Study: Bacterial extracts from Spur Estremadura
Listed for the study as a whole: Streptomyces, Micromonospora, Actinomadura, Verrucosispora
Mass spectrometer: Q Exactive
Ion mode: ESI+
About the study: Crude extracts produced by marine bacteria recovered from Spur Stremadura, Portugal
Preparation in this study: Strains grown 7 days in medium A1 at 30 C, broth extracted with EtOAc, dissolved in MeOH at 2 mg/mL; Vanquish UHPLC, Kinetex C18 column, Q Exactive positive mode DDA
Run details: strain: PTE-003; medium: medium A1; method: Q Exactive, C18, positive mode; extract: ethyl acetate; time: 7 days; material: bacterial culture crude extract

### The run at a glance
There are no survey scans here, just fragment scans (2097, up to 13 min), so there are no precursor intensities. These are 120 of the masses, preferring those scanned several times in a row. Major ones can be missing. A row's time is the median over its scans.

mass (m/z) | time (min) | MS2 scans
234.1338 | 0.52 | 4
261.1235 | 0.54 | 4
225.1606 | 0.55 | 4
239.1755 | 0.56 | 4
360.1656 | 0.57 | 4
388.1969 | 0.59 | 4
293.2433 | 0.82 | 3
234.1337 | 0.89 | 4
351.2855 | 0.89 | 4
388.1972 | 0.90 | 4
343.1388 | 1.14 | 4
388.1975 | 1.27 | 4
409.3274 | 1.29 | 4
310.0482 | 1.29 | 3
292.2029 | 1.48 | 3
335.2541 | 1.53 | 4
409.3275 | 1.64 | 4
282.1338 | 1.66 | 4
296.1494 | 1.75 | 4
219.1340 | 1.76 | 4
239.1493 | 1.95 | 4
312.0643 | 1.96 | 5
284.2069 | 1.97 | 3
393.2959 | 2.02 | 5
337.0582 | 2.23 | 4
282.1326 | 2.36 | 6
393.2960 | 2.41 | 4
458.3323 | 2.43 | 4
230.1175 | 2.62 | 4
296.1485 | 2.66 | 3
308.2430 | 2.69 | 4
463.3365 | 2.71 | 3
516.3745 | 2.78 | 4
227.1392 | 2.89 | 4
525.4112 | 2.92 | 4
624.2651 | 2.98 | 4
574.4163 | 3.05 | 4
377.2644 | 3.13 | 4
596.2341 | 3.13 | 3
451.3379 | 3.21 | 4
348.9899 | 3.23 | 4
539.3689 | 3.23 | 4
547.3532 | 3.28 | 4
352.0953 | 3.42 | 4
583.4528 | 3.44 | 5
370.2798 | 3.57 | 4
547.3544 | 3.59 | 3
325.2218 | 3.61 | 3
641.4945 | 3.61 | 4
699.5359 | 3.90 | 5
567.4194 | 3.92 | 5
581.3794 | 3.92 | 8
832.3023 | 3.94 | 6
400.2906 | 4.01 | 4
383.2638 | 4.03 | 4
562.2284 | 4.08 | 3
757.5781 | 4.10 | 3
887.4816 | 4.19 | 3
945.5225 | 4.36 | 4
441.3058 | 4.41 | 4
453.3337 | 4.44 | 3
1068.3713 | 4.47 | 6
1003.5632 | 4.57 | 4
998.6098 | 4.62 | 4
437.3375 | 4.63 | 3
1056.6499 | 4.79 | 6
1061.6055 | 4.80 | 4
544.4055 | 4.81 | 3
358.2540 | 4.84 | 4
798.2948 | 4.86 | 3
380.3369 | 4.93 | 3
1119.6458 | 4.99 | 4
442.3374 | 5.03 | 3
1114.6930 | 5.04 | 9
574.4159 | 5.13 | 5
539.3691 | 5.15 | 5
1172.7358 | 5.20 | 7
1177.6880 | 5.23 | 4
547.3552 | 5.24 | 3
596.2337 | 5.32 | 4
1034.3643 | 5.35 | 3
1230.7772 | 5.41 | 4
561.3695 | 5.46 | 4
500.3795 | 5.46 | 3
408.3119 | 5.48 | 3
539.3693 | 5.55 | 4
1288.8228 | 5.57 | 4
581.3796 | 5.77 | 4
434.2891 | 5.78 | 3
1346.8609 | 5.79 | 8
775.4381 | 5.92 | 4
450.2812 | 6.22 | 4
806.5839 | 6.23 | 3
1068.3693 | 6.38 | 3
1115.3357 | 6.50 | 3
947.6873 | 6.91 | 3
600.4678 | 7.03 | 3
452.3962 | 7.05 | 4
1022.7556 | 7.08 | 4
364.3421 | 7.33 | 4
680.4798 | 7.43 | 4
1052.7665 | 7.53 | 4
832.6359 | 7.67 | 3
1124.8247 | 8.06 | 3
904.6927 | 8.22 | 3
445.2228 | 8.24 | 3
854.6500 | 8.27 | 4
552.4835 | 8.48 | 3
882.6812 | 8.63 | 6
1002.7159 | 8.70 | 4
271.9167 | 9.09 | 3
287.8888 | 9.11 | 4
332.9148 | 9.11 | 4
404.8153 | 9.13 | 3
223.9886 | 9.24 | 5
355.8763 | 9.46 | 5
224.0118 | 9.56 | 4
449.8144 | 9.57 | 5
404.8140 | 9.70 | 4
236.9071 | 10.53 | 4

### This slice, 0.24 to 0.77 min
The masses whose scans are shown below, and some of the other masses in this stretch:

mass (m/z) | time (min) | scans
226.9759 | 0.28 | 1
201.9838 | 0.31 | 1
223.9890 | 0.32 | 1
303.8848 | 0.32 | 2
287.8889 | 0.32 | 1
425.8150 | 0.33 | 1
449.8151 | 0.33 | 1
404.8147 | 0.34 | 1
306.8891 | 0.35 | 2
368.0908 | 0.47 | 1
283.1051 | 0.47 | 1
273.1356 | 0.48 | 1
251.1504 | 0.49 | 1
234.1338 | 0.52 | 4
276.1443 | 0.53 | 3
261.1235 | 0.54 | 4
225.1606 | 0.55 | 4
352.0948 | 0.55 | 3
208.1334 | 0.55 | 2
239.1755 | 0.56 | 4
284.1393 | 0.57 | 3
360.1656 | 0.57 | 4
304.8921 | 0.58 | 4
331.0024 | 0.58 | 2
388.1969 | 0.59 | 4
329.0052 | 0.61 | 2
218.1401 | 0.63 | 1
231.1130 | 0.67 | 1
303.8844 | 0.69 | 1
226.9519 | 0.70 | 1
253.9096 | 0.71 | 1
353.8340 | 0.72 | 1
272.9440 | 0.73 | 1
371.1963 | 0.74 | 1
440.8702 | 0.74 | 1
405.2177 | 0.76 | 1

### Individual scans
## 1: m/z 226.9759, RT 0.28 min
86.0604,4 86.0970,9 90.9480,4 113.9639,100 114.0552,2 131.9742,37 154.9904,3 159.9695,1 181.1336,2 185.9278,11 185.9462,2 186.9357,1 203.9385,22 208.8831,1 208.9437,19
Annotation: Reads as inorganic or metal-containing ion. (p = 0.80)

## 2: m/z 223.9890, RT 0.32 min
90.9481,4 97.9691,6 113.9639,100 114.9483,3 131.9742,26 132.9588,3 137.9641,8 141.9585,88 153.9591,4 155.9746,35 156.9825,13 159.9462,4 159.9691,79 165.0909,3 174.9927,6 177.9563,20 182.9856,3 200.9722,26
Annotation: Reads as inorganic or metal-containing ion. (p = 0.80)

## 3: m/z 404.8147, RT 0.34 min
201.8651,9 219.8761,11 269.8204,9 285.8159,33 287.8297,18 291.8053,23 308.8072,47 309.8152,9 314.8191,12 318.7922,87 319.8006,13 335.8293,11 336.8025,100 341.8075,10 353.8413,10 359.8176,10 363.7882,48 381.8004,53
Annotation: Reads as inorganic or metal-containing ion. (p = 0.80)

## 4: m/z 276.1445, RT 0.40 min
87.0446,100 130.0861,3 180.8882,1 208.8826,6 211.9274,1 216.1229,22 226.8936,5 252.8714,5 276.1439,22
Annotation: Mass differences fit C2H4O2 to 216.1229. Fragments: 216.1229 C10H18NO4+, 87.0446 C4H7O2+. [M+H]+ of C12H21NO6, probably 2-[bis(2-acetyloxyethyl)amino]ethyl acetate, CC(=O)OCCN(CCOC(C)=O)CCOC(C)=O. (p = 0.75).
Structure candidates for C12H21NO6 [M+H]+, most likely first:
- 2-[bis(2-acetyloxyethyl)amino]ethyl acetate, CC(=O)OCCN(CCOC(C)=O)CCOC(C)=O (75%)
- not listed (25%)

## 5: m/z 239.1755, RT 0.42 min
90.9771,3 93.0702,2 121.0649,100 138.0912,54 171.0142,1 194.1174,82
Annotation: Mass differences fit C2H7N to 194.1174. Fragments: 194.1174 C11H16NO2+, 121.0649 C8H9O+. Ion C13H23N2O2+, likely [M+NH4]+ of C13H19NO2; structure open. (p = 0.87).
Structure candidates for C13H19NO2 [M+NH4]+, most likely first:
- CCC(C)C(=O)NCCc1ccc(O)cc1 (13%)
- C5:0 Tyramine, CCCCC(=O)NCCc1ccc(O)cc1 (8%)
- N-[2-(4-hydroxyphenyl)ethyl]-3-methylbutanamide, CC(C)CC(=O)NCCc1ccc(O)cc1 (6%)
- not listed (73%)

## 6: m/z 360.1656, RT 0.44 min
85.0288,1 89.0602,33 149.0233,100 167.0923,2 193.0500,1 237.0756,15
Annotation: Tentatively bis[2-(2-hydroxyethoxy)ethyl] benzene-1,2-dicarboxylate, O=C(OCCOCCO)c1ccccc1C(=O)OCCOCCO or a related isomer (C16H22O8, [M+NH4]+). (p = 0.52). Class: Benzene and substituted derivatives.
Structure candidates for C16H22O8 [M+NH4]+, most likely first:
- bis[2-(2-hydroxyethoxy)ethyl] benzene-1,2-dicarboxylate, O=C(OCCOCCO)c1ccccc1C(=O)OCCOCCO (27%)
- not listed (73%)

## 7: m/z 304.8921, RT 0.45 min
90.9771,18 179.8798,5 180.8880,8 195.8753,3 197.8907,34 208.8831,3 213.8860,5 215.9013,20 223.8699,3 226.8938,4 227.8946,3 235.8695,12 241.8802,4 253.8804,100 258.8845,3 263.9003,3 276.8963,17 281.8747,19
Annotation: Reads as inorganic or metal-containing ion. (p = 0.80)

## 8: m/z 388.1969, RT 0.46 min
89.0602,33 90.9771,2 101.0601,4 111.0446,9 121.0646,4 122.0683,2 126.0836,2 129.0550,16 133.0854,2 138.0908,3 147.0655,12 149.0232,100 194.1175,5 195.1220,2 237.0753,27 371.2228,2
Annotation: Ion C18H30NO8+, likely [M+NH4]+ of C18H26O8; structure open. (p = 0.75)

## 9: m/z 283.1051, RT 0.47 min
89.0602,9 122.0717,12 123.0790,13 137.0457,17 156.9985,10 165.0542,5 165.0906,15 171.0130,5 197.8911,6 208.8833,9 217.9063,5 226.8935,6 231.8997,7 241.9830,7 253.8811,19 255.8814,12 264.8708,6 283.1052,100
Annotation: The ion is C14H16N2NaO3+. Another ion of the same compound would help confirm this.

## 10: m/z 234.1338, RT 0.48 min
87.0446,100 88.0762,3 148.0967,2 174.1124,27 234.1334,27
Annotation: Mass differences fit C2H4O2 to 174.1124. Peaks explained: 174.1124 C8H16NO3+, 87.0446 C4H7O2+. Tentatively 2-[2-acetyloxyethyl(2-hydroxyethyl)amino]ethyl acetate, CC(=O)OCCN(CCO)CCOC(C)=O (C10H19NO5, [M+H]+). (p = 0.64).
Structure candidates for C10H19NO5 [M+H]+, most likely first:
- 2-[2-acetyloxyethyl(2-hydroxyethyl)amino]ethyl acetate, CC(=O)OCCN(CCO)CCOC(C)=O (64%)
- not listed (36%)

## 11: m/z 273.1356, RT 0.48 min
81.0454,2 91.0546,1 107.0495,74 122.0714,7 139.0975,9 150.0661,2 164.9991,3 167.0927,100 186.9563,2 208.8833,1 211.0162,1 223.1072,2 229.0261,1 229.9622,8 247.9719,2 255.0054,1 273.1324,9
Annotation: Low-mass fragments fit 139.0975 C6H11N4+. Ranked ion formulas (unconfirmed): C14H17N4O2+ 0.20. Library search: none.

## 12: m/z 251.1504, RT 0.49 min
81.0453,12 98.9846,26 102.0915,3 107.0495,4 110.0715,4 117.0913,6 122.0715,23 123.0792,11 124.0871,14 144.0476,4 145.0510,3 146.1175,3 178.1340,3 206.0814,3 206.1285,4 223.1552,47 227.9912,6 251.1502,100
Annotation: Mass differences fit CO to 223.1552. Low-mass fragments fit 81.0453 C4H5N2+. Formula: undetermined. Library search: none.

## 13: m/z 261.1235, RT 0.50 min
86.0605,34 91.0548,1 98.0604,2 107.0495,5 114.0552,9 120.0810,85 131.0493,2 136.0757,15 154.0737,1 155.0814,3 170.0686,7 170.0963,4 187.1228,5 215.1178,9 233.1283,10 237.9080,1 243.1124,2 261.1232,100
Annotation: Characteristic ions: 120.0810 phenylalanine immonium. Level 3: C14H16N2O3 | [M+H]+ | cyclo(-L-Phe-D-6-Hyp) or isomer | c1cccc(CC2NC(=O)C3(O)CCCN3C2=O)c1 Could also be cyclo(Phe-4-Hyp) (O=C1NC(Cc2ccccc2)C(=O)N2CC(O)CC12).

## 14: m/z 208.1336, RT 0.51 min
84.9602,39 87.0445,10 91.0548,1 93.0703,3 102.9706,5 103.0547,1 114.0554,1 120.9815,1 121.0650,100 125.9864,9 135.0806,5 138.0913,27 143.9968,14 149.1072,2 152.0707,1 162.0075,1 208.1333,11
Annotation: Fragments: 138.0913 C8H12NO+, 135.0806 C9H11O+, 121.0650 C8H9O+, 87.0445 C4H7O2+. The ion is C12H18NO2+. (p = 1.00) Class: Phenols.

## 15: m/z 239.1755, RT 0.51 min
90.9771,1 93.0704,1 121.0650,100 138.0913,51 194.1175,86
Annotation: Mass differences fit C2H7N to 194.1175. Ion C13H23N2O2+, likely [M+NH4]+ of C13H19NO2; structure open. (p = 0.87).
Structure candidates for C13H19NO2 [M+NH4]+, most likely first:
- CCC(C)C(=O)NCCc1ccc(O)cc1 (13%)
- C5:0 Tyramine, CCCCC(=O)NCCc1ccc(O)cc1 (8%)
- N-[2-(4-hydroxyphenyl)ethyl]-3-methylbutanamide, CC(C)CC(=O)NCCc1ccc(O)cc1 (6%)
- not listed (73%)

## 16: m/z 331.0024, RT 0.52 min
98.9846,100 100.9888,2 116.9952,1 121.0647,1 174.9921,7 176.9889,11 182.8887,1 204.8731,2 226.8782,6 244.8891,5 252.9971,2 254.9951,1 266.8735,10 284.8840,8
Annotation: Reads as inorganic or metal-containing ion. (p = 0.80)

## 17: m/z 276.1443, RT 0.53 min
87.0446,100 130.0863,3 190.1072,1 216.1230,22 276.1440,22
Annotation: Mass differences fit C2H4O2 to 216.1230. Peaks explained: 216.1230 C10H18NO4+, 87.0446 C4H7O2+. [M+H]+ of C12H21NO6, probably 2-[bis(2-acetyloxyethyl)amino]ethyl acetate, CC(=O)OCCN(CCOC(C)=O)CCOC(C)=O. (p = 0.76).
Structure candidates for C12H21NO6 [M+H]+, most likely first:
- 2-[bis(2-acetyloxyethyl)amino]ethyl acetate, CC(=O)OCCN(CCOC(C)=O)CCOC(C)=O (76%)
- not listed (24%)

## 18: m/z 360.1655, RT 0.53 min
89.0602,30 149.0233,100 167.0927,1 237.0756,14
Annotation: Fragments: 149.0233 C8H5O3+, 89.0602 C4H9O2+. Tentatively bis[2-(2-hydroxyethoxy)ethyl] benzene-1,2-dicarboxylate, O=C(OCCOCCO)c1ccccc1C(=O)OCCOCCO or a related isomer (C16H22O8, [M+NH4]+). (p = 0.52). Class: Benzene and substituted derivatives.
Structure candidates for C16H22O8 [M+NH4]+, most likely first:
- bis[2-(2-hydroxyethoxy)ethyl] benzene-1,2-dicarboxylate, O=C(OCCOCCO)c1ccccc1C(=O)OCCOCCO (27%)
- not listed (73%)

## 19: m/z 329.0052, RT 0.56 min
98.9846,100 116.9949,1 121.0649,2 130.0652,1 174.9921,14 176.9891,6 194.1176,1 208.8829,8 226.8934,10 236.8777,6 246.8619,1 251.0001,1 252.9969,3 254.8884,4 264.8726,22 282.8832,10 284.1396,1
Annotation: Reads as inorganic or metal-containing ion. (p = 0.80)

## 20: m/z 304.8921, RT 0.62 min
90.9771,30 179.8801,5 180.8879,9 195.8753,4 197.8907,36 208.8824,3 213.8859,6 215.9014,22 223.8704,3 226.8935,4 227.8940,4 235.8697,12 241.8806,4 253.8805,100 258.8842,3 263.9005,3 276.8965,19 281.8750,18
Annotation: Reads as inorganic or metal-containing ion. (p = 0.80)

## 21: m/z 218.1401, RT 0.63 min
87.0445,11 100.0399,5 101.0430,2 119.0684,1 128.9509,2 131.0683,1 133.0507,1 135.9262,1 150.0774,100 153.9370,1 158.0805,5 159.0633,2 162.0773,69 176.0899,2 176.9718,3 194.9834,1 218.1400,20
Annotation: Mass differences fit C4H8 to 162.0773, C5H8 to 150.0774. Best ion formula, uncertain: C11H16N5+. The call may need more than this one scan. (p = 0.77).
Structure candidates for C11H15N5 [M+H]+, most likely first:
- 9-methyl-N-(3-methylbut-2-enyl)purin-6-amine, CC(C)=CCNc1ncnc2c1ncn2C (36%)
- CC(C)=CCNc1ncnc2c1cnn2C (5%)
- 7-methyl-N-(3-methylbut-2-enyl)purin-6-amine, CC(C)=CCNc1ncnc2ncn(C)c12 (5%)
- not listed (54%)

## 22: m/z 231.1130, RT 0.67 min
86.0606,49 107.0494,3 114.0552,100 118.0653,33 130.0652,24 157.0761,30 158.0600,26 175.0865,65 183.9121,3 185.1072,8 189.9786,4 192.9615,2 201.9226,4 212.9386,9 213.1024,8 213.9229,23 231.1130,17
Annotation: Assigned product ions: 175.0865 C10H11N2O+, 114.0552 C5H8NO2+, 86.0606 C4H8NO+. [M+H]+ of C13H14N2O2, probably N-[2-(1H-indol-3-yl)-2-oxoethyl]propanamide, CCC(=O)NCC(=O)c1c[nH]c2ccccc12. (p = 0.76).
Structure candidates for C13H14N2O2 [M+H]+, most likely first:
- N-[2-(1H-indol-3-yl)-2-oxoethyl]propanamide, CCC(=O)NCC(=O)c1c[nH]c2ccccc12 (76%)
- not listed (24%)

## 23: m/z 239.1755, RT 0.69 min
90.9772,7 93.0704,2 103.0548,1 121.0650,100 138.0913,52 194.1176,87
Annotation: Mass differences fit C2H7N to 194.1176. Ion C13H23N2O2+, likely [M+NH4]+ of C13H19NO2; structure open. (p = 0.87).
Structure candidates for C13H19NO2 [M+NH4]+, most likely first:
- CCC(C)C(=O)NCCc1ccc(O)cc1 (13%)
- C5:0 Tyramine, CCCCC(=O)NCCc1ccc(O)cc1 (8%)
- N-[2-(4-hydroxyphenyl)ethyl]-3-methylbutanamide, CC(C)CC(=O)NCCc1ccc(O)cc1 (6%)
- not listed (73%)

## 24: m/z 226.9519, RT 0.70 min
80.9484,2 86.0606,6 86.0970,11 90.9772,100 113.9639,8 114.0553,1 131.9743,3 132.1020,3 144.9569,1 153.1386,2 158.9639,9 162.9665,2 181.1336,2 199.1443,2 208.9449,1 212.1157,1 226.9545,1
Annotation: Reads as salt cluster ion. (p = 0.97)

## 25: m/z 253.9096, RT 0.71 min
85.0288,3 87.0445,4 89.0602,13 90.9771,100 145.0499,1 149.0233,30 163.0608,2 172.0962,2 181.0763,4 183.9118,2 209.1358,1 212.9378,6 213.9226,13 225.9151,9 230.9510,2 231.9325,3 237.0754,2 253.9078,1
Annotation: Reads as inorganic or metal-containing ion. (p = 0.80)

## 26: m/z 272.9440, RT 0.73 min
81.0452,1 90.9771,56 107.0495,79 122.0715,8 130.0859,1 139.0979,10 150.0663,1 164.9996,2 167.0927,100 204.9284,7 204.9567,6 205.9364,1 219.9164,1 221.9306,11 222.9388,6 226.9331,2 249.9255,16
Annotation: Reads as inorganic or metal-containing ion. This scan alone may not settle the call. (p = 0.68)

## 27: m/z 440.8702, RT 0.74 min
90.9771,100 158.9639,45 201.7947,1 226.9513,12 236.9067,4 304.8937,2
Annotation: Reads as inorganic or metal-containing ion. (p = 0.80)

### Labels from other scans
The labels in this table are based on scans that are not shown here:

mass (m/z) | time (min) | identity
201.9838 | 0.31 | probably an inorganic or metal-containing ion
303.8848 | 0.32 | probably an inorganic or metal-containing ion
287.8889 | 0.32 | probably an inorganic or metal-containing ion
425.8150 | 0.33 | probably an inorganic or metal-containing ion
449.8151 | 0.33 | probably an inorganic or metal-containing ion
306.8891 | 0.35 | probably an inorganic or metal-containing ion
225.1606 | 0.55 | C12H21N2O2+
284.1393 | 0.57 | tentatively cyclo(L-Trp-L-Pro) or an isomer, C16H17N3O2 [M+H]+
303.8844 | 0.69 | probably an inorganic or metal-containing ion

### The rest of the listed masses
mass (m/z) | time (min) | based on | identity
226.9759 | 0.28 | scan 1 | probably an inorganic or metal-containing ion
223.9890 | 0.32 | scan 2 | probably an inorganic or metal-containing ion
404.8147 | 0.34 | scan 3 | probably an inorganic or metal-containing ion
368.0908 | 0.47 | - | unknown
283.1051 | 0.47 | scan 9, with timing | probably [M+Na]+ of the molecule that gives 261.1235 (tentatively cyclo(-L-Phe-D-6-Hyp) or an isomer)
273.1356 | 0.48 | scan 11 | unknown
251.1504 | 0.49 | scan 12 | unknown
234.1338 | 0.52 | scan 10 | tentatively 2-[2-acetyloxyethyl(2-hydroxyethyl)amino]ethyl acetate, C10H19NO5 [M+H]+
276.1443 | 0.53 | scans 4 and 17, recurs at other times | likely 2-[bis(2-acetyloxyethyl)amino]ethyl acetate, C12H21NO6 [M+H]+, usually a lab contaminant (perhaps background, or a peak's tail)
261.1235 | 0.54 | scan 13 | tentatively cyclo(-L-Phe-D-6-Hyp) or an isomer, C14H16N2O3 [M+H]+
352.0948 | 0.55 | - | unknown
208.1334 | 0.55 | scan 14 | C12H18NO2+
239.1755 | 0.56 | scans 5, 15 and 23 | probably C13H19NO2 [M+NH4]+
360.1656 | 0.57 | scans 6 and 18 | tentatively bis[2-(2-hydroxyethoxy)ethyl] benzene-1,2-dicarboxylate or an isomer, C16H22O8 [M+NH4]+, usually a lab contaminant
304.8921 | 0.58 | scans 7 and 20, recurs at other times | probably an inorganic or metal-containing ion (perhaps background, or a peak's tail)
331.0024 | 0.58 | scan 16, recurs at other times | probably an inorganic or metal-containing ion (perhaps background, or a peak's tail)
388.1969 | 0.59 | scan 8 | probably C18H26O8 [M+NH4]+
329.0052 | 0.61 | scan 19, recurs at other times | probably an inorganic or metal-containing ion (perhaps background, or a peak's tail)
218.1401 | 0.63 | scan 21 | tentatively C11H16N5+
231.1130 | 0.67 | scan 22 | likely N-[2-(1H-indol-3-yl)-2-oxoethyl]propanamide, C13H14N2O2 [M+H]+
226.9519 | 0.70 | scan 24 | probably a salt cluster ion
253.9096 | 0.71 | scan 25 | probably an inorganic or metal-containing ion
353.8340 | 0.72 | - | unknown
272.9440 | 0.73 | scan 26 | probably an inorganic or metal-containing ion
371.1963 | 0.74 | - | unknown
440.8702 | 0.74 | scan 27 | probably an inorganic or metal-containing ion
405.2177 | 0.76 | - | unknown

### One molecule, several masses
- At 0.54 min, 2 masses probably come from one molecule, tentatively cyclo(-L-Phe-D-6-Hyp) or an isomer (C14H16N2O3): 261.1235 [M+H]+ and 283.1051 [M+Na]+.